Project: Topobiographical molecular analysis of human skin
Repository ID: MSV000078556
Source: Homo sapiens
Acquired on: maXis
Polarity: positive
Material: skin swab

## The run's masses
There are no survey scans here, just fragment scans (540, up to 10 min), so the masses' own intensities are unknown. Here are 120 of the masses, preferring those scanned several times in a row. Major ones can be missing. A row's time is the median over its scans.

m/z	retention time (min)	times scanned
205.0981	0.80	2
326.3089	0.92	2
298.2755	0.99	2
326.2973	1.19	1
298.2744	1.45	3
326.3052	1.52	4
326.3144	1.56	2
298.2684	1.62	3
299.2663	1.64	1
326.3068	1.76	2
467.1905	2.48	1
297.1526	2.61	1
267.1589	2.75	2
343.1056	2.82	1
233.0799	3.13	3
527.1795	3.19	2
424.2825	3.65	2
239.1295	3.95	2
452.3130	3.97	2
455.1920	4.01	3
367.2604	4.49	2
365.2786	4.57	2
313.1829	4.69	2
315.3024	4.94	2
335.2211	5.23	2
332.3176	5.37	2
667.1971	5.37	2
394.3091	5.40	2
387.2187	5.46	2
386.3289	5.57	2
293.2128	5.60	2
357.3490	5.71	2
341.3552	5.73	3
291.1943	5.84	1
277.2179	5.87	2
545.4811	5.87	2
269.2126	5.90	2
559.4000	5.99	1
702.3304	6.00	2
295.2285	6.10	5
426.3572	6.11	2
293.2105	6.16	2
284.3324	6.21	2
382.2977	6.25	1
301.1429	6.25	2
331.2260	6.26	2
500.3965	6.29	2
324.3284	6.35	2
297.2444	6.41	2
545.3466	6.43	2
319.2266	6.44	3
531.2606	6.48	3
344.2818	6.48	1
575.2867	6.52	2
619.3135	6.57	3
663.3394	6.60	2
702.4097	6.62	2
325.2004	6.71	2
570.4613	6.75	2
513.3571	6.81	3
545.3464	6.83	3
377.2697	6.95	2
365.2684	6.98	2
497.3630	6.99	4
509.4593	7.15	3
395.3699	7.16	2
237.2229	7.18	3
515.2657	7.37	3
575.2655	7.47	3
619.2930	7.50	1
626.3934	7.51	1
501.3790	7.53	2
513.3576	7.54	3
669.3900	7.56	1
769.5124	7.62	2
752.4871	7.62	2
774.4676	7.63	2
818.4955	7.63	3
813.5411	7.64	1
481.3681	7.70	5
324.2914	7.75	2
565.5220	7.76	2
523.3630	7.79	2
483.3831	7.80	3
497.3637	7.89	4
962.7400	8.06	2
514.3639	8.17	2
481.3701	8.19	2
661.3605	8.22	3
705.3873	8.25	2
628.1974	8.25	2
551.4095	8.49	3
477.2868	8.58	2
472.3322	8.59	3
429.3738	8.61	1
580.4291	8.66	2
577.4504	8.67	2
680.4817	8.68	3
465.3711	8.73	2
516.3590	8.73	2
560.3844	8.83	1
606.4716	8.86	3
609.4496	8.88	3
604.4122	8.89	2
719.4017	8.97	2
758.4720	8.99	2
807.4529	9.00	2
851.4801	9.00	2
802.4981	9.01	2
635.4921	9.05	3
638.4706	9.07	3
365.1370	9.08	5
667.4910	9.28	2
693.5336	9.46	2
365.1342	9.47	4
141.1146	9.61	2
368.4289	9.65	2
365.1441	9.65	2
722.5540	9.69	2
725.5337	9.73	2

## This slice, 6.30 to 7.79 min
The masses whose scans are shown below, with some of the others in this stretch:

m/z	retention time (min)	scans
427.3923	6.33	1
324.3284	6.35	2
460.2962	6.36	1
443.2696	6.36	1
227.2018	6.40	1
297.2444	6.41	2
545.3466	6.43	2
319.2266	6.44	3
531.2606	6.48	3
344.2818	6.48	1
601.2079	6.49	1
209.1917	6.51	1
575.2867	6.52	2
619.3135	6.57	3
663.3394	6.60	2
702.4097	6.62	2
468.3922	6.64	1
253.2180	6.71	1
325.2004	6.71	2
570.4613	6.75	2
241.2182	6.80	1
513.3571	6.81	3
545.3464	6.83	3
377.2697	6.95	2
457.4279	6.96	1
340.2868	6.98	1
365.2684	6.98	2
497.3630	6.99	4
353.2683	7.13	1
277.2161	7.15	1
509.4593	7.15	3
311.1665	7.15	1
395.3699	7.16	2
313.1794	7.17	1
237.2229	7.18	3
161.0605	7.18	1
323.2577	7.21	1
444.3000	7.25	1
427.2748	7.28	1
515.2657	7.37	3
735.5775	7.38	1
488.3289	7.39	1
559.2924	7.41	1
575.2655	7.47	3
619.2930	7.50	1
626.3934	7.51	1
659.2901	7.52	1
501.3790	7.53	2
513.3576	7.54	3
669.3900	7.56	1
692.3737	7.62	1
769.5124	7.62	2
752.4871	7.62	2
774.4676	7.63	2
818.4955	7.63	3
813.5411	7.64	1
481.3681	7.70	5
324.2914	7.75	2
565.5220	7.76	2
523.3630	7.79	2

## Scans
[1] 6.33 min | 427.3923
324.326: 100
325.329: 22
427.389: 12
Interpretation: [M+H]+ of C25H50N2O3; a weak lead is carboxymethyl-dimethyl-[3-(octadecanoylamino)propyl]azanium, CCCCCCCCCCCCCCCCCC(=O)NCCC[N+](C)(C)CC(=O)[O-] or something close to it. Confidence 0.69.
Peak formulas, by exact mass:
- 324.326: C21H42NO+ loss of C4H9NO2
- 427.389: precursor

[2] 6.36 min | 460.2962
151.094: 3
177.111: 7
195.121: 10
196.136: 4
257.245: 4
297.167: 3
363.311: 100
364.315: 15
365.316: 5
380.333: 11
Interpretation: [M+NH4]+ of C20H42O8S; a weak lead is CCCCCCCCCCCCOCCOCCOCCOCCOS(=O)(=O)O or something close to it. Confidence 0.61. Class: Organic sulfuric acids and derivatives.
Peak formulas, by exact mass:
- 177.111: C8H17O4+
- 257.245: C16H33O2+
- 363.311: C20H43O5+ loss of H3NO3S

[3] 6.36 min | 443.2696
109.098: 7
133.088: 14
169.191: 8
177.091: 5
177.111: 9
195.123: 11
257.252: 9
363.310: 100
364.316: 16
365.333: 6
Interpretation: Comes out with scan 2, and together they fit one molecule, C20H42O8S, as [M+NH4]+ there and [M+H]+ here. [M+H]+ of C20H42O8S; a weak lead is CCCCCCCCCCCCOCCOCCOCCOCCOS(=O)(=O)O or something close to it. Confidence 0.67. Class: Organic sulfuric acids and derivatives. A better scan would help confirm this.
Peak formulas, by exact mass:
- 177.091: C11H13O2+
- 177.111: C8H17O4+
- 195.123: C8H19O5+
- 363.310: C20H43O5+ loss of SO3

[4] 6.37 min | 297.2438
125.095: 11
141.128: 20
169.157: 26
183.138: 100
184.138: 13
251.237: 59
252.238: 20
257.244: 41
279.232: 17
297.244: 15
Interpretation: Likely formula C18H32O3 ([M+H]+, ion C18H33O3+). Confidence 0.70.
Peak formulas, by exact mass:
- 125.095: C8H13O+ loss of C10H20O2
- 141.128: C9H17O+ loss of C9H16O2
- 169.157: C11H21O+ loss of C7H12O2
- 183.138: C11H19O2+ loss of C7H14O
- 251.237: C17H31O+ loss of CH2O2
- 279.232: C18H31O2+ loss of H2O
- 297.244: precursor

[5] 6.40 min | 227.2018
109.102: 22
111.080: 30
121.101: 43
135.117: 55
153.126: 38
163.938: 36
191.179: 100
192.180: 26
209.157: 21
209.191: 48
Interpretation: Ion formula C14H27O2+; adduct and structure open. Confidence 0.98.
Peak formulas, by exact mass:
- 109.102: C8H13+ loss of C6H14O2
- 111.080: C7H11O+ loss of C7H16O
- 121.101: C9H13+
- 153.126: C10H17O+ loss of C4H10O
- 191.179: C14H23+ loss of 2 H2O
- 209.191: C14H25O+ loss of H2O

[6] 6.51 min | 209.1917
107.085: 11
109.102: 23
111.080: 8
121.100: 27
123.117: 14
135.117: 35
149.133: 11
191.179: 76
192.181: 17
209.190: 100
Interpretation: Ion formula C14H25O+; adduct and structure open. Confidence 1.00. Class: Fatty Acyls.
Peak formulas, by exact mass:
- 107.085: C8H11+ loss of C6H14O
- 109.102: C8H13+ loss of C6H12O
- 111.080: C7H11O+ loss of C7H14
- 121.100: C9H13+ loss of C5H12O
- 123.117: C9H15+ loss of C5H10O
- 135.117: C10H15+ loss of C4H10O
- 149.133: C11H17+ loss of C3H8O
- 191.179: C14H23+ loss of H2O
- 209.190: precursor

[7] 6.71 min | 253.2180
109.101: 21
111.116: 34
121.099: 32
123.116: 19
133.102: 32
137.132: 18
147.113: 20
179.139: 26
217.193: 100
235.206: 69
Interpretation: Ion formula C16H29O2+; adduct and structure open. Confidence 0.99.
Peak formulas, by exact mass:
- 109.101: C8H13+ loss of C8H16O2
- 111.116: C8H15+ loss of C8H14O2
- 121.099: C9H13+ loss of C7H16O2
- 123.116: C9H15+ loss of C7H14O2
- 133.102: C10H13+
- 137.132: C10H17+ loss of C6H12O2
- 217.193: C16H25+ loss of 2 H2O
- 235.206: C16H27O+ loss of H2O

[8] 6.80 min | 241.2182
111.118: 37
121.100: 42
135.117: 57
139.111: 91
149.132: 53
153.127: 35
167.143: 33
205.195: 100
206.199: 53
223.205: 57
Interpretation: Likely formula C15H28O2 ([M+H]+, ion C15H29O2+). Confidence 0.91.
Peak formulas, by exact mass:
- 111.118: C8H15+ loss of C7H14O2
- 121.100: C9H13+
- 139.111: C9H15O+ loss of C6H14O
- 153.127: C10H17O+ loss of C5H12O
- 167.143: C11H19O+ loss of C4H10O
- 205.195: C15H25+ loss of 2 H2O
- 223.205: C15H27O+ loss of H2O

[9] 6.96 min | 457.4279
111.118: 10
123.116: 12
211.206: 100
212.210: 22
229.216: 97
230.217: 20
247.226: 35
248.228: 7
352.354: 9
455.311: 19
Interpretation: Ion formula C28H57O4+; adduct and structure open. Confidence 0.99.
Peak formulas, by exact mass:
- 111.118: C8H15+
- 123.116: C9H15+
- 211.206: C14H27O+
- 229.216: C14H29O2+
- 247.226: C14H31O3+

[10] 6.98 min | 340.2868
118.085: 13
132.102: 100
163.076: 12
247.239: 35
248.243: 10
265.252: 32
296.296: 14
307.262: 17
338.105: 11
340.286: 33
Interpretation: Likely formula C20H37NO3 ([M+H]+, ion C20H38NO3+). Confidence 0.71.
Peak formulas, by exact mass:
- 118.085: C5H12NO2+
- 132.102: C6H14NO2+
- 163.076: C10H11O2+
- 247.239: C18H31+ loss of C2H7NO3
- 265.252: C18H33O+ loss of C2H5NO2
- 296.296: C19H38NO+ loss of CO2
- 340.286: precursor

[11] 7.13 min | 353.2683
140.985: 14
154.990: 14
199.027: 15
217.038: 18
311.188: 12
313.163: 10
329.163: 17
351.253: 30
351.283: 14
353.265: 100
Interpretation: Tentative composition C21H37O4+. A better scan would help confirm this.

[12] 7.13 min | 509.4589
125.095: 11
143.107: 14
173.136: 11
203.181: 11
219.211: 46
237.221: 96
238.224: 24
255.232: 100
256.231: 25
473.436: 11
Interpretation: Ion formula C32H61O4+; adduct and structure open. Confidence 0.98.
Peak formulas, by exact mass:
- 125.095: C8H13O+
- 143.107: C8H15O2+
- 203.181: C15H23+
- 219.211: C16H27+
- 237.221: C16H29O+
- 255.232: C16H31O2+
- 473.436: C32H57O2+ loss of 2 H2O

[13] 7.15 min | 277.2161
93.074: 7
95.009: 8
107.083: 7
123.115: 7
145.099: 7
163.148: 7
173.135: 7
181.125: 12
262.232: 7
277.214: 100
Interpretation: Tentative composition C18H29O2+. A better scan would help confirm this.

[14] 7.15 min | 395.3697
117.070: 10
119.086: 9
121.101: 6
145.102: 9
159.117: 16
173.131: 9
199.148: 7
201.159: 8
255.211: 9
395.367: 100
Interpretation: Likely formula C29H50O2 ([M+H-2H2O]+, ion C29H47+). A better scan would help confirm this. Confidence 0.78.
Peak formulas, by exact mass:
- 117.070: C9H9+
- 119.086: C9H11+
- 121.101: C9H13+
- 145.102: C11H13+
- 159.117: C12H15+
- 173.131: C13H17+
- 199.148: C15H19+ loss of C14H28
- 255.211: C19H27+ loss of C10H20
- 395.367: precursor

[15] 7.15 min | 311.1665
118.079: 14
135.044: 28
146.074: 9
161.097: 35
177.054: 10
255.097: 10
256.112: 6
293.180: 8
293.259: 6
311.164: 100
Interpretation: [M+H]+ of C20H22O3; a weak lead is Avobenzone, COc1ccc(C(=O)CC(=O)c2ccc(C(C)(C)C)cc2)cc1 or something close to it.

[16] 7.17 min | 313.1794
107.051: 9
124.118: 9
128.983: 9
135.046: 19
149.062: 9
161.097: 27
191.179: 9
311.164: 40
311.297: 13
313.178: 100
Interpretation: Tentative composition C20H25O3+.

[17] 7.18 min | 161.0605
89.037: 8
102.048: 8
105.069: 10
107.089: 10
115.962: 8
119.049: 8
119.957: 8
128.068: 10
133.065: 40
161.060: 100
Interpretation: Likely formula C10H8O2 ([M+H]+, ion C10H9O2+). Confidence 0.90.
Possible structures (probability):
- 3-methyl-1-benzofuran-4-carbaldehyde, Cc1coc2cccc(C=O)c12 as [M+H]+ 12%
- 2H-chromene-7-carbaldehyde, O=Cc1ccc2c(c1)OCC=C2 as [M+H]+ 9%
- 7-methyl-1-benzofuran-5-carbaldehyde, Cc1cc(C=O)cc2ccoc12 as [M+H]+ 9%
- 3-Methoxycinnamic acid, COc1cccc(C=CC(=O)O)c1 as [M+H-H2O]+ 4%
- none of these 66%
Peak formulas, by exact mass:
- 89.037: C7H5+ loss of C3H4O2
- 105.069: C8H9+ loss of C2O2
- 119.049: C8H7O+ loss of C2H2O
- 133.065: C9H9O+ loss of CO
- 161.060: precursor

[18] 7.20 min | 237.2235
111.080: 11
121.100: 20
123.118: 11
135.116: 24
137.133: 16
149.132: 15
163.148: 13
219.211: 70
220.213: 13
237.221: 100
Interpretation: Ion formula C16H29O+; adduct and structure open. Confidence 1.00.
Peak formulas, by exact mass:
- 111.080: C7H11O+ loss of C9H18
- 121.100: C9H13+ loss of C7H16O
- 123.118: C9H15+ loss of C7H14O
- 135.116: C10H15+ loss of C6H14O
- 137.133: C10H17+ loss of C6H12O
- 149.132: C11H17+ loss of C5H12O
- 163.148: C12H19+ loss of C4H10O
- 219.211: C16H27+ loss of H2O
- 237.221: precursor

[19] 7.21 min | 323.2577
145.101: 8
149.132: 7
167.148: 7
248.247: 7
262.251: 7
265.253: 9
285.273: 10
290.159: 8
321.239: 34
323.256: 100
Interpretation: Tentative composition C20H35O3+.

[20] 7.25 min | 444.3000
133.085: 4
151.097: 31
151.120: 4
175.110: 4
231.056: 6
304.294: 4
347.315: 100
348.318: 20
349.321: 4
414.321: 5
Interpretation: Likely formula C20H42O7S ([M+NH4]+, ion C20H46NO7S+). Confidence 0.93.
Possible structures for C20H42O7S [M+NH4]+ (probability):
- 2-[2-(2-tetradecoxyethoxy)ethoxy]ethyl hydrogen sulfate, CCCCCCCCCCCCCCOCCOCCOCCOS(=O)(=O)O 50%
- none of these 50%
Peak formulas, by exact mass:
- 133.085: C6H13O3+
- 151.097: C6H15O4+
- 347.315: C20H43O4+ loss of H3NO3S

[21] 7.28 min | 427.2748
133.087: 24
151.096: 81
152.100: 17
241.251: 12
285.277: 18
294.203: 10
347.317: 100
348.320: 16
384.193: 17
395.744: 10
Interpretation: Appears at about the same time as scan 20, and together they fit one molecule, C20H42O7S, as [M+NH4]+ there and [M+H]+ here. [M+H]+ of C20H42O7S; probably 2-[2-(2-tetradecoxyethoxy)ethoxy]ethyl hydrogen sulfate, CCCCCCCCCCCCCCOCCOCCOCCOS(=O)(=O)O or a near isomer. Confidence 0.71.
Peak formulas, by exact mass:
- 133.087: C6H13O3+
- 151.096: C6H15O4+
- 241.251: C16H33O+ loss of C4H10O6S
- 285.277: C18H37O2+ loss of C2H6O5S
- 347.317: C20H43O4+ loss of SO3

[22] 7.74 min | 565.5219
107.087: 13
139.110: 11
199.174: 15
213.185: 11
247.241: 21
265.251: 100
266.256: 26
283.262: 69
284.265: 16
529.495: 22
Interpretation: Ion formula C36H69O4+; adduct and structure open. Confidence 1.00.
Peak formulas, by exact mass:
- 107.087: C8H11+
- 139.110: C9H15O+
- 213.185: C13H25O2+
- 247.241: C18H31+
- 265.251: C18H33O+
- 283.262: C18H35O2+
- 529.495: C36H65O2+ loss of 2 H2O

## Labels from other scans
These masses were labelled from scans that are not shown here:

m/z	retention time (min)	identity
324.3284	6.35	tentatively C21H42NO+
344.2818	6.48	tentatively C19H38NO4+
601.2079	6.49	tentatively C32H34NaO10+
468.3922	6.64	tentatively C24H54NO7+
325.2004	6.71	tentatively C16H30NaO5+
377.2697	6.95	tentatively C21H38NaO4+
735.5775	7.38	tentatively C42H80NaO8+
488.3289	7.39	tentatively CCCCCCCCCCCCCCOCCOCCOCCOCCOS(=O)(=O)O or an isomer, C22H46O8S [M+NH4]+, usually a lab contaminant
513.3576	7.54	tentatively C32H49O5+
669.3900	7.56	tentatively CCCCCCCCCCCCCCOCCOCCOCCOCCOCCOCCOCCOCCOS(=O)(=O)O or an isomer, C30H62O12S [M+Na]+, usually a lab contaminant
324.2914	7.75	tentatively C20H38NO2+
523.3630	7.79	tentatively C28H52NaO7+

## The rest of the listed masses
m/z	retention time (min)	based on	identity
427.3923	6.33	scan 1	tentatively carboxymethyl-dimethyl-[3-(octadecanoylamino)propyl]azanium or an isomer, C25H50N2O3 [M+H]+, usually a lab contaminant
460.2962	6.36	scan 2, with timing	probably [M+NH4]+ of the molecule that gives 443.2696 (tentatively CCCCCCCCCCCCOCCOCCOCCOCCOS(=O)(=O)O or an isomer), usually a lab contaminant
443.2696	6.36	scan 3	tentatively CCCCCCCCCCCCOCCOCCOCCOCCOS(=O)(=O)O or an isomer, C20H42O8S [M+H]+, usually a lab contaminant
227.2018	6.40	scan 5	C14H27O2+
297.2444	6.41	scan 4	probably C18H32O3 [M+H]+
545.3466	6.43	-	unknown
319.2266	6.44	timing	probably [M+Na]+ of the molecule that gives 297.2444 (C18H32O3)
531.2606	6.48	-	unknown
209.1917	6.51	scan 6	C14H25O+
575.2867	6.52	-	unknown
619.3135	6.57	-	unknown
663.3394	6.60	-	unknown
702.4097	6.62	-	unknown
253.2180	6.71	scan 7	C16H29O2+
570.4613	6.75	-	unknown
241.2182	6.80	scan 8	probably C15H28O2 [M+H]+
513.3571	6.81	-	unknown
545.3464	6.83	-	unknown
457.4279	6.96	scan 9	C28H57O4+
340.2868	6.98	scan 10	probably C20H37NO3 [M+H]+
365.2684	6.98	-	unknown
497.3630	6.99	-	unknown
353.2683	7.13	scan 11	tentatively C21H37O4+
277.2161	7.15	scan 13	tentatively C18H29O2+
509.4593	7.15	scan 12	C32H61O4+
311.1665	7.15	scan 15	tentatively Avobenzone or an isomer, C20H22O3 [M+H]+
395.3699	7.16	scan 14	probably C29H50O2 [M+H-2H2O]+
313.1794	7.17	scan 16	tentatively C20H25O3+
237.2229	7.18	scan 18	C16H29O+
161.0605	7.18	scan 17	probably C10H8O2 [M+H]+
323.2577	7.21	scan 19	tentatively C20H35O3+
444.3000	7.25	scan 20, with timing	probably [M+NH4]+ of the molecule that gives 427.2748 (C20H42O7S), usually a lab contaminant
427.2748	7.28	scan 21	likely 2-[2-(2-tetradecoxyethoxy)ethoxy]ethyl hydrogen sulfate or an isomer, C20H42O7S [M+H]+, usually a lab contaminant
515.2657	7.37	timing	probably [M+2Na-H]+ of the molecule that gives 488.3289 (tentatively CCCCCCCCCCCCCCOCCOCCOCCOCCOS(=O)(=O)O or an isomer), usually a lab contaminant
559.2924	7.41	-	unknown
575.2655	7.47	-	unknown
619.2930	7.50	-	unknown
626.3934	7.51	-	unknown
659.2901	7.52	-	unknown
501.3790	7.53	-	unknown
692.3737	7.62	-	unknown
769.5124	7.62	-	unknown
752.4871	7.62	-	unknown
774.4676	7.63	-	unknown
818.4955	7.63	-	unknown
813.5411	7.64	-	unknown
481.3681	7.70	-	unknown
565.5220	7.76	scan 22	C36H69O4+

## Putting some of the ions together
- At 6.36 min, 2 masses probably come from one molecule, tentatively CCCCCCCCCCCCOCCOCCOCCOCCOS(=O)(=O)O or an isomer (C20H42O8S), usually a lab contaminant: 443.2696 [M+H]+ and 460.2962 [M+NH4]+.
- At 6.41 min, 2 masses probably come from one molecule, C18H32O3: 297.2444 [M+H]+ and 319.2266 [M+Na]+.
- At 7.28 min, 2 masses probably come from one molecule, likely 2-[2-(2-tetradecoxyethoxy)ethoxy]ethyl hydrogen sulfate or an isomer (C20H42O7S), usually a lab contaminant: 427.2748 [M+H]+ and 444.3000 [M+NH4]+.
- At 7.39 min, 2 masses probably come from one molecule, tentatively CCCCCCCCCCCCCCOCCOCCOCCOCCOS(=O)(=O)O or an isomer (C22H46O8S), usually a lab contaminant: 488.3289 [M+NH4]+ and 515.2657 [M+2Na-H]+.